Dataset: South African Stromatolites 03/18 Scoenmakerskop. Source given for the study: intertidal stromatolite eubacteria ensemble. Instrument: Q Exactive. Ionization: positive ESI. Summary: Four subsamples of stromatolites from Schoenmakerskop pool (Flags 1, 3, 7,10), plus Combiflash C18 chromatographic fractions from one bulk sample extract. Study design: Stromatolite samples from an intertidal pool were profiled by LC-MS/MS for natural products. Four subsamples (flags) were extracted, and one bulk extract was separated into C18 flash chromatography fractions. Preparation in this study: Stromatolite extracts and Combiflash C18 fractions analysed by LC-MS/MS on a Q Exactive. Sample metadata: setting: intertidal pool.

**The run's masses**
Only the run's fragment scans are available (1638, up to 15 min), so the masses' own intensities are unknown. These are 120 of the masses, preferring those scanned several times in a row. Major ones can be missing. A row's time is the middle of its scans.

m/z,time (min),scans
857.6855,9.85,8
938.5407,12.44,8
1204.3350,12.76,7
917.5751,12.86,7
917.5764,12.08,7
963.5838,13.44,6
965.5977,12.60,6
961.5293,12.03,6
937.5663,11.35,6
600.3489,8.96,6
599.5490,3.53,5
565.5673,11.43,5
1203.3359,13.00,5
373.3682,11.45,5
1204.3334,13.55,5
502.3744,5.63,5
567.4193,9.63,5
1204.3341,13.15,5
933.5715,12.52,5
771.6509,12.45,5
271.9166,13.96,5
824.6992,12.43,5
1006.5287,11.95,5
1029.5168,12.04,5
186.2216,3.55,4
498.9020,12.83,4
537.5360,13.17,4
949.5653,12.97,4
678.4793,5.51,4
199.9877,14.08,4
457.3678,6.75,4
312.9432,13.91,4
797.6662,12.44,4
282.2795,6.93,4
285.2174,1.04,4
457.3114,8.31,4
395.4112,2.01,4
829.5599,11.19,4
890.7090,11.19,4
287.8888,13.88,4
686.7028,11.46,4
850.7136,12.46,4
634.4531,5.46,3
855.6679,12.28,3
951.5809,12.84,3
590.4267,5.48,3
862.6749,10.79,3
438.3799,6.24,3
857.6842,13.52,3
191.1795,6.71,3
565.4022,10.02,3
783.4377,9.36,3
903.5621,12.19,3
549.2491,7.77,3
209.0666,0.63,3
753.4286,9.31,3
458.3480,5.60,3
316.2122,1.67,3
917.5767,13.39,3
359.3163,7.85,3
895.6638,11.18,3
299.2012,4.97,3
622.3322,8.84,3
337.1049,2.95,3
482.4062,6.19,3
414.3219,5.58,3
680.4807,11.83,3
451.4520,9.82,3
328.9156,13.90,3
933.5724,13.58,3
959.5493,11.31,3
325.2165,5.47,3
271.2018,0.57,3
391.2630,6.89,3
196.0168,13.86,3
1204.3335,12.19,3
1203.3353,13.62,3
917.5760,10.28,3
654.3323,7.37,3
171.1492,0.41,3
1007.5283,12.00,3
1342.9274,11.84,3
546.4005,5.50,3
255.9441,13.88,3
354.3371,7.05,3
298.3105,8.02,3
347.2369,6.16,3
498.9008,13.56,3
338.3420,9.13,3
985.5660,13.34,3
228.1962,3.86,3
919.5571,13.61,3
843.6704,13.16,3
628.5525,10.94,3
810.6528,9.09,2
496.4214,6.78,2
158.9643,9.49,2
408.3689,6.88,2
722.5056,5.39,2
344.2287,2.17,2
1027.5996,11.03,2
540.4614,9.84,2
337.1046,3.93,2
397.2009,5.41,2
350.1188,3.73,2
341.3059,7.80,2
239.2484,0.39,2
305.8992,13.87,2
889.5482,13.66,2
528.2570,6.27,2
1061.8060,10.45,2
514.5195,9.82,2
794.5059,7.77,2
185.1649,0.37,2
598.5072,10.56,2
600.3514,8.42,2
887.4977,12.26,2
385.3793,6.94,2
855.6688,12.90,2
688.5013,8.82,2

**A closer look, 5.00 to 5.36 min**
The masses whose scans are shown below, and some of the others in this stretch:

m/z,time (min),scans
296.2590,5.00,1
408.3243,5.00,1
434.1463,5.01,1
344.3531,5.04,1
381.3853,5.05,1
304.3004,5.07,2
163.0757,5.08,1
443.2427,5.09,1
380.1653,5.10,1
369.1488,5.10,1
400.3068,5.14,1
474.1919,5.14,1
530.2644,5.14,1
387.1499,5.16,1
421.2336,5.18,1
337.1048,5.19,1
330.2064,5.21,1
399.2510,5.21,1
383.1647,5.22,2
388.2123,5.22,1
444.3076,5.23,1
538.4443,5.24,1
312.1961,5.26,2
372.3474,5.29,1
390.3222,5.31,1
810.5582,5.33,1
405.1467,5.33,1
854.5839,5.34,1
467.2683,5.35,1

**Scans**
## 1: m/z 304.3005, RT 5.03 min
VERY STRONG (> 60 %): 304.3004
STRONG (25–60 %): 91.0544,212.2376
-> Likely Benzododecinium, CCCCCCCCCCCC[N+](C)(C)Cc1ccccc1 or a close isomer (C21H38N, [M]+). Class: Benzene and substituted derivatives.
Annotated peaks:
91.0544 C7H7+
212.2376 C14H30N+ (loss of C7H8)
304.3004 precursor

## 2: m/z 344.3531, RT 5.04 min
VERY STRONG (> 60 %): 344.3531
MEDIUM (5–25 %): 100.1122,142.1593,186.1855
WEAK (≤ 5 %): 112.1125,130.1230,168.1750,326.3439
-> Likely formula C21H45NO2 ([M+H]+, ion C21H46NO2+).
Annotated peaks:
100.1122 C6H14N+
112.1125 C7H14N+
130.1230 C7H16NO+
142.1593 C9H20N+
168.1750 C11H22N+
186.1855 C11H24NO+
344.3531 precursor
Possible structures for C21H45NO2 [M+H]+ (probability):
CCCCCCCCCCOCC(O)CN(CCCC)CCCC (in silico) (0.11)
other (0.89)

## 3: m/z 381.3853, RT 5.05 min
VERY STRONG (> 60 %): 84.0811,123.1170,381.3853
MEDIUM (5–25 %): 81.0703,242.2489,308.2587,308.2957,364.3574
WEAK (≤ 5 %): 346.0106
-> Best ion formula, uncertain: C24H49N2O+.
Annotated peaks:
81.0703 C6H9+
84.0811 C5H10N+
123.1170 C9H15+
242.2489 C15H32NO+
308.2957 C20H38NO+ (loss of C4H11N)
364.3574 C24H46NO+ (loss of NH3)
381.3853 precursor

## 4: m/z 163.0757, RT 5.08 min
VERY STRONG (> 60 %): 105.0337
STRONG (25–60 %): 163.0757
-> Ion formula C10H11O2+; adduct and structure open.
Annotated peaks:
105.0337 C7H5O+ (loss of C3H6O)
163.0757 precursor
Possible structures for C10H10O2 [M+H]+ (probability):
Allyl benzoate, C=CCOC(=O)c1ccccc1 (0.30)
Benzoylacetone, CC(=O)CC(=O)c1ccccc1 (0.17)
other (0.53)

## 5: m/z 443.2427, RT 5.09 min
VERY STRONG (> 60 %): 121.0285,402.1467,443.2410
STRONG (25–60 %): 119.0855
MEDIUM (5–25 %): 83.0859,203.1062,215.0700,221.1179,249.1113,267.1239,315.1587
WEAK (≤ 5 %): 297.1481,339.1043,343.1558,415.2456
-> Best ion formula, uncertain: C26H35O6+.
Annotated peaks:
83.0859 C6H11+
119.0855 C9H11+
121.0285 C7H5O2+
203.1062 C13H15O2+
215.0700 C13H11O3+
221.1179 C13H17O3+
267.1239 C14H19O5+
297.1481 C19H21O3+
315.1587 C19H23O4+
443.2410 precursor

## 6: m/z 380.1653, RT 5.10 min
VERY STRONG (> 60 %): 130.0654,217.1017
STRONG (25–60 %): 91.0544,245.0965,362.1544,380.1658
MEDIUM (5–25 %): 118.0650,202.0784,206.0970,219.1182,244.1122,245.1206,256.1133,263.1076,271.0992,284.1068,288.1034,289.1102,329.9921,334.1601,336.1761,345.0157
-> Likely formula C26H21NO2 ([M+H]+, ion C26H22NO2+).
Annotated peaks:
91.0544 C7H7+
118.0650 C8H8N+
130.0654 C9H8N+
206.0970 C15H12N+
217.1017 C17H13+
244.1122 C18H14N+
245.0965 C18H13O+
245.1206 C18H15N+•
256.1133 C19H14N+
263.1076 C18H15O2+
271.0992 C19H13NO+•
284.1068 C20H14NO+ (loss of C6H8O)
334.1601 C25H20N+ (loss of CH2O2)
336.1761 C25H22N+ (loss of CO2)
362.1544 C26H20NO+ (loss of H2O)
380.1658 precursor

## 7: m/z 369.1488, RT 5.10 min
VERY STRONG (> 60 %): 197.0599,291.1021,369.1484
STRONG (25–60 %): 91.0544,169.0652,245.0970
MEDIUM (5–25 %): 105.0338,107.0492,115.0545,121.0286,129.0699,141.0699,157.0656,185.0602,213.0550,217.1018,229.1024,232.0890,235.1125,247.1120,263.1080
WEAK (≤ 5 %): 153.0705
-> Likely formula C25H20O3 ([M+H]+, ion C25H21O3+).
Annotated peaks:
91.0544 C7H7+
105.0338 C7H5O+
107.0492 C7H7O+
115.0545 C9H7+
121.0286 C7H5O2+
129.0699 C10H9+
141.0699 C11H9+
153.0705 C12H9+
157.0656 C11H9O+
169.0652 C12H9O+
185.0602 C12H9O2+
197.0599 C13H9O2+
213.0550 C13H9O3+
217.1018 C17H13+
229.1024 C18H13+
235.1125 C17H15O+
245.0970 C18H13O+
247.1120 C18H15O+
263.1080 C18H15O2+
291.1021 C19H15O3+ (loss of C6H6)
369.1484 precursor
Possible structures for C25H20O3 [M+H]+ (probability):
Maculalactone N, O=C1OC(=Cc2ccccc2)C(Cc2ccccc2)=C1Cc1ccc(O)cc1 (0.16)
O=C1OC(=Cc2ccc(O)cc2)C(Cc2ccccc2)=C1Cc1ccccc1 (in silico) (0.13)
O=C1OC(=Cc2ccccc2)C(Cc2ccc(O)cc2)=C1Cc1ccccc1 (in silico) (0.04)
other (0.67)

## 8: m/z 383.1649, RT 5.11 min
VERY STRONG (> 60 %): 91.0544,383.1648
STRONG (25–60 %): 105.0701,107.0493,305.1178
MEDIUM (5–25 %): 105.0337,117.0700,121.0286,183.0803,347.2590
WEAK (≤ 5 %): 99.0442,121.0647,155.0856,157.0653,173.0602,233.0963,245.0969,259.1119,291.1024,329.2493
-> Likely formula C26H22O3 ([M+H]+, ion C26H23O3+).
Annotated peaks:
91.0544 C7H7+
99.0442 C5H7O2+
105.0337 C7H5O+
105.0701 C8H9+
107.0493 C7H7O+
117.0700 C9H9+
121.0286 C7H5O2+
121.0647 C8H9O+
155.0856 C12H11+
157.0653 C11H9O+
173.0602 C11H9O2+
183.0803 C13H11O+
233.0963 C17H13O+
245.0969 C18H13O+
259.1119 C19H15O+
291.1024 C19H15O3+ (loss of C7H8)
305.1178 C20H17O3+ (loss of C6H6)
383.1648 precursor

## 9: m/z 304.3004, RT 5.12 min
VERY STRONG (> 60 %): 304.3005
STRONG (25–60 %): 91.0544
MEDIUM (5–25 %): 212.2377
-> Ion formula C21H38N+; adduct and structure open.
Annotated peaks:
91.0544 C7H7+
212.2377 C14H30N+ (loss of C7H8)
304.3005 precursor

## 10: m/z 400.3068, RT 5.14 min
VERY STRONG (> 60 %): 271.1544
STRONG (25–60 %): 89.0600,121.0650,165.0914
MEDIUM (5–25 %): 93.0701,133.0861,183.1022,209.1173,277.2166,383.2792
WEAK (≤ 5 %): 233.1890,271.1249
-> [M+NH4]+ of C22H38O5, probably Triton X-45(n=4), CC(C)(C)CC(C)(C)c1ccc(OCCOCCOCCOCCO)cc1. Class: Benzene and substituted derivatives.
Annotated peaks:
93.0701 C7H9+
121.0650 C8H9O+
165.0914 C10H13O2+
183.1022 C10H15O3+
209.1173 C12H17O3+
271.1544 C14H23O5+
383.2792 C22H39O5+ (loss of NH3)
Possible structures for C22H38O5 [M+NH4]+ (probability):
Triton X-45(n=4), CC(C)(C)CC(C)(C)c1ccc(OCCOCCOCCOCCO)cc1 (0.79)
other (0.21)

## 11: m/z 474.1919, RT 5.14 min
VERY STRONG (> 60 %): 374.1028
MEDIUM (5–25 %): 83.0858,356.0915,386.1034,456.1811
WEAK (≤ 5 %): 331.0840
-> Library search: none. Formula: undetermined. Losses from the precursor: H2O to 456.1811. Low-mass fragments fit 83.0858 C6H11+.

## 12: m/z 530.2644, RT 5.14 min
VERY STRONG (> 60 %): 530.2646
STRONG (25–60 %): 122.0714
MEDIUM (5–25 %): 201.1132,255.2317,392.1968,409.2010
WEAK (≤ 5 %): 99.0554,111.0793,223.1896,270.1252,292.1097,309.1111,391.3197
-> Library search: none. Formula: undetermined. Low-mass fragments fit 122.0714 C6H8N3+, 99.0554 C4H7N2O+.

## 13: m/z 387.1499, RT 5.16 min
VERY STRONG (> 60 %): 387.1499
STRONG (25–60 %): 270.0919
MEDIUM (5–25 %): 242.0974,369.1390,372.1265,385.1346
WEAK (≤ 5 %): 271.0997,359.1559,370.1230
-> Best ion formula, uncertain: C27H19N2O+.
Annotated peaks:
242.0974 C18H12N+
270.0919 C19H12NO+
359.1559 C26H19N2+ (loss of CO)
369.1390 C27H17N2+ (loss of H2O)
370.1230 C27H16NO+ (loss of NH3)
372.1265 C26H16N2O+•
387.1499 precursor

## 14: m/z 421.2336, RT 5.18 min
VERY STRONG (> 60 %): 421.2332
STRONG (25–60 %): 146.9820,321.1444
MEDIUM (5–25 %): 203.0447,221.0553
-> Likely formula C18H39O7P ([M+Na]+, ion C18H39NaO7P+). Class: Organic phosphoric acids and derivatives.
Annotated peaks:
146.9820 C2H5NaO4P+
203.0447 C6H13NaO4P+
221.0553 C6H15NaO5P+
321.1444 C12H27NaO6P+
421.2332 precursor
Possible structures for C18H39O7P [M+Na]+ (probability):
Tri(butoxyethyl)phosphate, CCCCOCCOP(=O)(OCCOCCCC)OCCOCCCC (0.14)
other (0.86)

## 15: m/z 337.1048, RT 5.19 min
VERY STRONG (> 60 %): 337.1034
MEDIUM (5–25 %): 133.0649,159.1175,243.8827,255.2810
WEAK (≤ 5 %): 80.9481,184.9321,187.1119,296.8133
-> Best ion formula, uncertain: C18H18NaO5+.
Annotated peaks:
133.0649 C9H9O+
159.1175 C12H15+
187.1119 C13H15O+
337.1034 precursor

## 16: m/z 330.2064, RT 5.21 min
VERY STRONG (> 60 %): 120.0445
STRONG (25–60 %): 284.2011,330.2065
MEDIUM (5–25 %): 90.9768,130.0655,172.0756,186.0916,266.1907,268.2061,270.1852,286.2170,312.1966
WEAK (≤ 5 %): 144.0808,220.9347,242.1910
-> Ion formula C20H28NO3+; adduct and structure open.
Annotated peaks:
120.0445 C7H6NO+
130.0655 C9H8N+
144.0808 C10H10N+
172.0756 C11H10NO+
186.0916 C12H12NO+
242.1910 C17H24N+ (loss of C3H4O3)
266.1907 C19H24N+ (loss of CH2O2 + H2O)
268.2061 C19H26N+ (loss of CH2O3)
270.1852 C18H24NO+ (loss of C2H4O2)
284.2011 C19H26NO+ (loss of CH2O2)
286.2170 C19H28NO+ (loss of CO2)
312.1966 C20H26NO2+ (loss of H2O)
330.2065 precursor

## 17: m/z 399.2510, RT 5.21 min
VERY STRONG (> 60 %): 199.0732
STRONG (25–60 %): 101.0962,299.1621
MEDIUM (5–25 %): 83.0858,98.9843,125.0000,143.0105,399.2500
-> Elutes with scan 14, and the two masses fit one molecule, C18H39O7P, as [M+Na]+ there and [M+H]+ here. [M+H]+ of Tri(butoxyethyl)phosphate (C18H39O7P); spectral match. CCCCOCCOP(=O)(OCCOCCCC)OCCOCCCC.
Annotated peaks:
83.0858 C6H11+
98.9843 H4O4P+
101.0962 C6H13O+
125.0000 C2H6O4P+
143.0105 C2H8O5P+
199.0732 C6H16O5P+
299.1621 C12H28O6P+
399.2500 precursor

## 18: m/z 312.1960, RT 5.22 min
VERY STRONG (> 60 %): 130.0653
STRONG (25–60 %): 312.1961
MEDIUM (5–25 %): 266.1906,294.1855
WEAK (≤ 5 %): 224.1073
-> Ion formula C20H26NO2+; adduct and structure open.
Annotated peaks:
130.0653 C9H8N+
224.1073 C15H14NO+ (loss of C5H12O)
266.1906 C19H24N+ (loss of CH2O2)
294.1855 C20H24NO+ (loss of H2O)
312.1961 precursor

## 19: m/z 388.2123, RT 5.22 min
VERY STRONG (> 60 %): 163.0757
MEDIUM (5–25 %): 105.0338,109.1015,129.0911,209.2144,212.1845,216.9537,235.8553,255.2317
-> Ion formula C22H30NO5+; adduct and structure open.
Annotated peaks:
105.0338 C7H5O+
109.1015 C8H13+
129.0911 C7H13O2+
163.0757 C10H11O2+

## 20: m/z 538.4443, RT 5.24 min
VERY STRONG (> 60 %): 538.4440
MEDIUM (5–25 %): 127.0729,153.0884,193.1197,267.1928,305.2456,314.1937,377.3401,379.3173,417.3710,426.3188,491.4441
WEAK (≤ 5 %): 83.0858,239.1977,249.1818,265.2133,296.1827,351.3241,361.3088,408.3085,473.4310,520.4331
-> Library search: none. Formula: undetermined. Losses from the precursor: H2O to 520.4331. Low-mass fragments fit 83.0858 C6H11+.

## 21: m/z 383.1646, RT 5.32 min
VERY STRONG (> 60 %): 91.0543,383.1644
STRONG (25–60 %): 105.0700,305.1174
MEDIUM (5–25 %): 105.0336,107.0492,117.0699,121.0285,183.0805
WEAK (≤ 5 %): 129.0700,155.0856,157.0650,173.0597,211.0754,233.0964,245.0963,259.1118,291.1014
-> Best ion formula, uncertain: C26H23O3+.
Annotated peaks:
91.0543 C7H7+
105.0336 C7H5O+
105.0700 C8H9+
107.0492 C7H7O+
117.0699 C9H9+
121.0285 C7H5O2+
129.0700 C10H9+
155.0856 C12H11+
157.0650 C11H9O+
173.0597 C11H9O2+
183.0805 C13H11O+
211.0754 C14H11O2+
233.0964 C17H13O+
245.0963 C18H13O+
259.1118 C19H15O+
291.1014 C19H15O3+ (loss of C7H8)
305.1174 C20H17O3+ (loss of C6H6)
383.1644 precursor

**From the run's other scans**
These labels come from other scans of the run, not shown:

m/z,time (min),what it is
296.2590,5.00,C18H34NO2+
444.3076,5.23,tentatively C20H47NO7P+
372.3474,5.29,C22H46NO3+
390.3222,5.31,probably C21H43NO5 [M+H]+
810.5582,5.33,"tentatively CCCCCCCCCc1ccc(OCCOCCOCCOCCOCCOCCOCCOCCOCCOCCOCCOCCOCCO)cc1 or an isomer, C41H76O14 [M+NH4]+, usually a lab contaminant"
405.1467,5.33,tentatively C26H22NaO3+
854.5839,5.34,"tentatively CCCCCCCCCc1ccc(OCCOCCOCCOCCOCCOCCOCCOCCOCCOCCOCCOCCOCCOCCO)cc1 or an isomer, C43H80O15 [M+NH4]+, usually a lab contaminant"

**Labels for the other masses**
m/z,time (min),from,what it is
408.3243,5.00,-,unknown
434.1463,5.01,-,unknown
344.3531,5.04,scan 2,probably C21H45NO2 [M+H]+
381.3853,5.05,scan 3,tentatively C24H49N2O+
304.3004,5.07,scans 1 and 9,"likely Benzododecinium or an isomer, C21H38N [M]+, usually a lab contaminant"
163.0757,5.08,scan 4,C10H11O2+
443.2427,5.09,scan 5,tentatively C26H35O6+
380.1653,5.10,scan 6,probably C26H21NO2 [M+H]+
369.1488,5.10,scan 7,probably C25H20O3 [M+H]+
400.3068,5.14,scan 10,"likely Triton X-45(n=4), C22H38O5 [M+NH4]+, usually a lab contaminant"
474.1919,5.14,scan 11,unknown
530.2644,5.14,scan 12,unknown
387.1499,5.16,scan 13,tentatively C27H19N2O+
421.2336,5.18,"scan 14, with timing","probably [M+Na]+ of the molecule that gives 399.2510 (putatively Tri(butoxyethyl)phosphate), usually a lab contaminant"
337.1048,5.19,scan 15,tentatively C18H18NaO5+
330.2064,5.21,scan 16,C20H28NO3+
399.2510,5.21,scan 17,"putatively Tri(butoxyethyl)phosphate, C18H39O7P [M+H]+, usually a lab contaminant"
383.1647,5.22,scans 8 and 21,probably C26H22O3 [M+H]+
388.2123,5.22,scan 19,C22H30NO5+
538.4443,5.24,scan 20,unknown
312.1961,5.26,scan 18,C20H26NO2+
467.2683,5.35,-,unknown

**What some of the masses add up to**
- At 5.21 min, 2 masses probably come from one molecule, putatively Tri(butoxyethyl)phosphate (C18H39O7P), usually a lab contaminant: 399.2510 [M+H]+ and 421.2336 [M+Na]+.